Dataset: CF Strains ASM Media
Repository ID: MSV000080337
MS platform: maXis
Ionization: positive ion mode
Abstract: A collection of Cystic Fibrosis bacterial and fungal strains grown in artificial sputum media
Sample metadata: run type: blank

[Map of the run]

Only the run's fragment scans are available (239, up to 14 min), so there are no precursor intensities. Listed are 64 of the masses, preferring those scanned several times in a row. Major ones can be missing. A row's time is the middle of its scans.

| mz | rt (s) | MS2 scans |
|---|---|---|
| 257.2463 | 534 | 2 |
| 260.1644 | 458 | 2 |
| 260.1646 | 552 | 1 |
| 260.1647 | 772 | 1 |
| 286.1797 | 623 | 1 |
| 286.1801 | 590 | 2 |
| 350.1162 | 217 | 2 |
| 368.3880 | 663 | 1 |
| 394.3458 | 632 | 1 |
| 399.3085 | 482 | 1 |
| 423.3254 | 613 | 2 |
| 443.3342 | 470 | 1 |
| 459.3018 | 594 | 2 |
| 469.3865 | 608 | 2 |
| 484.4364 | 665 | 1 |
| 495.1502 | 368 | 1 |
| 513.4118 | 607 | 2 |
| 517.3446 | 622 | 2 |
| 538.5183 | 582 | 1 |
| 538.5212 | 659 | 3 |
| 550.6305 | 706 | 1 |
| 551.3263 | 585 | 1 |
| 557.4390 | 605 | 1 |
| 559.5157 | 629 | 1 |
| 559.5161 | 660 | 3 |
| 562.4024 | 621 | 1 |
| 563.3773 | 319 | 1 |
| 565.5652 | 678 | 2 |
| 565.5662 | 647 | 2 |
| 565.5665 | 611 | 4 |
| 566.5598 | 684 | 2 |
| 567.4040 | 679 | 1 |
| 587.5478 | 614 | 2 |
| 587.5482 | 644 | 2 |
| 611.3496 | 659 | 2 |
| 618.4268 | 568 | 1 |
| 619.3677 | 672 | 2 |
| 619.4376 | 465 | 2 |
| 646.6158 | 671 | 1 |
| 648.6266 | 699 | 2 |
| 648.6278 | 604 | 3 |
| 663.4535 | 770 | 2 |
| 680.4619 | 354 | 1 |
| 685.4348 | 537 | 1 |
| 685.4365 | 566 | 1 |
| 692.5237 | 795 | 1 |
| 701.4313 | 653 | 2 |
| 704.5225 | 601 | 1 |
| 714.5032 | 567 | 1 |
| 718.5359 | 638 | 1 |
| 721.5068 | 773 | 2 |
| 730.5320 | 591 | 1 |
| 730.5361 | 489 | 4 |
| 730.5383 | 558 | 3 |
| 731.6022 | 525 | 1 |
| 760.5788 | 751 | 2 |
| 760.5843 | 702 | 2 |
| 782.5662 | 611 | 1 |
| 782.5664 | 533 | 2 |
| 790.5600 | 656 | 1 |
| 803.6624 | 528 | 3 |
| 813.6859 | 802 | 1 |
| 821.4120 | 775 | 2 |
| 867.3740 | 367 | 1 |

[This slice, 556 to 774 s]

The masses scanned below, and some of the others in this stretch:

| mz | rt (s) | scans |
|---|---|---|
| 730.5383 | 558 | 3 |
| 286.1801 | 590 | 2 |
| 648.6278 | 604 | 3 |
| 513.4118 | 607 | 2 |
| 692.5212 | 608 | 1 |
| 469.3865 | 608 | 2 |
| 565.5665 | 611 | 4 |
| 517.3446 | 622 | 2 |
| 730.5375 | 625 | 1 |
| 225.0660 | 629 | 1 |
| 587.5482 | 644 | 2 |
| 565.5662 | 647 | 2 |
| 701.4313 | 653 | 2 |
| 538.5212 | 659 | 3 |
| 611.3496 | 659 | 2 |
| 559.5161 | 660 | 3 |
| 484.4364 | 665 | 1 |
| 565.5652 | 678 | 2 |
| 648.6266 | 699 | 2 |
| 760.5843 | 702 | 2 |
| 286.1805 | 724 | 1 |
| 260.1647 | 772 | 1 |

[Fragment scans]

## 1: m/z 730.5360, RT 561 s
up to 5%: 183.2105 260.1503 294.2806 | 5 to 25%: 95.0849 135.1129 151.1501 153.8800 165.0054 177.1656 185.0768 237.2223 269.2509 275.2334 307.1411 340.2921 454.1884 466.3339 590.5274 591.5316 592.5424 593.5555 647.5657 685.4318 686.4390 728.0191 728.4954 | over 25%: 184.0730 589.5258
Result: PC 32:2, C40H76NO8P, [M+H]+; phosphatidylcholine by its class-specific fragments.
Assigned peaks:
- 593.5555 C38H73O4+
- 294.2806 C19H36NO+
- 260.1503 C12H22NO5+
- 237.2223 C16H29O+
- 184.0730 C5H15NO4P+
- 183.2105 C13H27+
- 95.0849 C7H11+

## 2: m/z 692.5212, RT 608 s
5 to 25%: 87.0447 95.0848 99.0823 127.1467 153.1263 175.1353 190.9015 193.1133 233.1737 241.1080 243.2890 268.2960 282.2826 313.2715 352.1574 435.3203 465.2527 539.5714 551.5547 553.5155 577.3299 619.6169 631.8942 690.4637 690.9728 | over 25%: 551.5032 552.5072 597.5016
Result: PE 32:0, C37H74NO8P, [M+H]+; phosphatidylethanolamine by its class-specific fragments.
Assigned peaks:
- 597.5016 C36H70O4P+ (CH5NO4 lost)
- 551.5032 C35H67O4+
- 313.2715 C19H37O3+
- 241.1080 C12H17O5+
- 233.1737 C12H25O4+
- 153.1263 C10H17O+
- 95.0848 C7H11+
- 87.0447 C4H7O2+

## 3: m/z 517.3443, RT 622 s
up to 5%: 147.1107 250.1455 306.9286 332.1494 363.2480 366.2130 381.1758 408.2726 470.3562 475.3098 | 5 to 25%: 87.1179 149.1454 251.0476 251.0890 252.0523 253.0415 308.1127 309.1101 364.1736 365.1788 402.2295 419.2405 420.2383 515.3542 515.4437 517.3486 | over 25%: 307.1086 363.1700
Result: Ion C31H50O4P+, likely [M+H]+ of C31H49O4P; structure open. Estimated probability 0.91. Class: Organic phosphoric acids and derivatives.
Ranked candidates for C31H49O4P [M+H]+:
- CC(C)OP(=O)(Oc1ccc(C(C)(C)C)cc1C(C)(C)C)Oc1ccc(C(C)(C)C)cc1C(C)(C)C (in silico), p=14%
- CCCOP(=O)(Oc1ccc(C(C)(C)C)cc1C(C)(C)C)Oc1ccc(C(C)(C)C)cc1C(C)(C)C (in silico), p=6%
- none of these, p=80%
Assigned peaks:
- 517.3486 precursor
- 363.1700 C20H28O4P+
- 307.1086 C16H20O4P+
- 87.1179 C6H15+

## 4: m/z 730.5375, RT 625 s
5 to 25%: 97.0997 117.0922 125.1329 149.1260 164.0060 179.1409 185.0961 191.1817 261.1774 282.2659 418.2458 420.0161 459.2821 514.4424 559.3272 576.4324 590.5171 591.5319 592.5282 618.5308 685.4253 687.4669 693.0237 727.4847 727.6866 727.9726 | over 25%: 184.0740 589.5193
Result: The ion is C40H77NO8P+. Estimated probability 0.96. Class: Glycerophospholipids.
Assigned peaks:
- 592.5282 C37H70NO4+
- 591.5319 C38H71O4+
- 590.5171 C37H68NO4+
- 589.5193 C38H69O4+
- 185.0961 C13H13O+
- 184.0740 C5H15NO4P+
- 125.1329 C9H17+
- 117.0922 C6H13O2+

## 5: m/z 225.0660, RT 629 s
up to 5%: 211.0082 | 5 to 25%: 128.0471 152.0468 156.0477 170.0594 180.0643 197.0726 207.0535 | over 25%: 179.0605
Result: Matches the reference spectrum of phenazine-1-carboxylic acid. Formula C13H8N2O2, ion [M+H]+, structure O=C(O)c1cccc2nc3ccccc3nc12.
Assigned peaks:
- 197.0726 C12H9N2O+ (CO lost)
- 179.0605 C12H7N2+ (CH2O2 lost)
- 170.0594 C11H8NO+ (C2HNO lost)

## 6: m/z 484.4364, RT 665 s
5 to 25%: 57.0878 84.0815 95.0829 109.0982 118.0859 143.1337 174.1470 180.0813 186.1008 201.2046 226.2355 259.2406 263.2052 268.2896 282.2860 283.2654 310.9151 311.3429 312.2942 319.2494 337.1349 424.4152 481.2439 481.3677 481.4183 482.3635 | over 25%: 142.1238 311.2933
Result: The ion is C29H58NO4+. Estimated probability 0.90.
Assigned peaks:
- 424.4152 C27H54NO2+ (C2H4O2 lost)
- 311.2933 C20H39O2+
- 283.2654 C18H35O2+
- 259.2406 C19H31+
- 142.1238 C8H16NO+
- 118.0859 C5H12NO2+
- 84.0815 C5H10N+

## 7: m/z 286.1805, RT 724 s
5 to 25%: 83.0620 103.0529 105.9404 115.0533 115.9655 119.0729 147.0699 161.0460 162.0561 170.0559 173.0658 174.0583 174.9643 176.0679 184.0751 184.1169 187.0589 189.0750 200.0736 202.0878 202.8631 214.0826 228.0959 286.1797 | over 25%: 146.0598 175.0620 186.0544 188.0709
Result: Ion C18H24NO2+, likely [M+H]+ of C18H23NO2; structure open. Estimated probability 0.90.
Assigned peaks:
- 286.1797 precursor
- 202.0878 C12H12NO2+ (C6H12 lost)
- 188.0709 C11H10NO2+ (C7H14 lost)
- 186.0544 C11H8NO2+
- 184.0751 C12H10NO+
- 162.0561 C9H8NO2+
- 146.0598 C9H8NO+
- 115.0533 C9H7+
- 103.0529 C8H7+

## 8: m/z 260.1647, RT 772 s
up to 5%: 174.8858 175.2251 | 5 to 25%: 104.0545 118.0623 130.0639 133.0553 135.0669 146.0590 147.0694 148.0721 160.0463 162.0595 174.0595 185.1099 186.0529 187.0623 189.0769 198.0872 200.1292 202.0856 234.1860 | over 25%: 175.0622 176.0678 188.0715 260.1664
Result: Ion C16H22NO2+, likely [M+H]+ of C16H21NO2; structure open. Estimated probability 0.95. Class: Quinolines and derivatives.
Ranked candidates for C16H21NO2 [M+H]+:
- 2-heptyl-3-hydroxy-4(1H)-Quinolone, CCCCCCCc1nc2ccccc2c(O)c1O, p=27%
- none of these, p=73%
Assigned peaks:
- 260.1664 precursor
- 202.0856 C12H12NO2+ (C4H10 lost)
- 188.0715 C11H10NO2+ (C5H12 lost)
- 146.0590 C9H8NO+
- 130.0639 C9H8N+

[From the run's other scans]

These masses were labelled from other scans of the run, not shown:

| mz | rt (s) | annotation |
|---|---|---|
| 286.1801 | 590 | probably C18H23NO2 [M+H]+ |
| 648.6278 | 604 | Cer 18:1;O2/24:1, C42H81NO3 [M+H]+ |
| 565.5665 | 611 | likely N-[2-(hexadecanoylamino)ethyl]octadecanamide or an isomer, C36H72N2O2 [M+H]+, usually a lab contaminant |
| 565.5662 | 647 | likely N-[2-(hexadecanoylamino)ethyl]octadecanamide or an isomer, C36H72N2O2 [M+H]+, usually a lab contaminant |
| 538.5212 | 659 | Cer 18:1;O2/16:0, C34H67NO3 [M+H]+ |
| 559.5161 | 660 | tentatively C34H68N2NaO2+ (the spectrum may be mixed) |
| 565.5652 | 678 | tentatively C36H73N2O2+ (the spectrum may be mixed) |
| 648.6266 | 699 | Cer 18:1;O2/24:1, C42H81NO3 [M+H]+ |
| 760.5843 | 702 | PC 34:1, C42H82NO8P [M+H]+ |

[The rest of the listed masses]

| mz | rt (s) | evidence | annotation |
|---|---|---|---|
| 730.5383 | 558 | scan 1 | PC 32:2, C40H76NO8P [M+H]+ |
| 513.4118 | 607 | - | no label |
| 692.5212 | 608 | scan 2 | PE 32:0, C37H74NO8P [M+H]+ |
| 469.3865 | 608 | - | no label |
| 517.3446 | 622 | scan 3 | probably C31H49O4P [M+H]+ |
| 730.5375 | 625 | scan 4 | C40H77NO8P+ |
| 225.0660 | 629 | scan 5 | putatively phenazine-1-carboxylic acid, C13H8N2O2 [M+H]+ |
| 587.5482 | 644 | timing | probably [M+Na]+ of the molecule that gives 565.5662 (likely N-[2-(hexadecanoylamino)ethyl]octadecanamide or an isomer), usually a lab contaminant |
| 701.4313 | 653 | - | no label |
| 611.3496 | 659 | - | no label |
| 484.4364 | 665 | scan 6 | C29H58NO4+ |
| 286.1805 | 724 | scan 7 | probably C18H23NO2 [M+H]+ |
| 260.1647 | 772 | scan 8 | probably C16H21NO2 [M+H]+ |

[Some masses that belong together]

- At 647 s, 2 masses probably come from one molecule, likely N-[2-(hexadecanoylamino)ethyl]octadecanamide or an isomer (C36H72N2O2), usually a lab contaminant: 565.5662 [M+H]+ and 587.5482 [M+Na]+.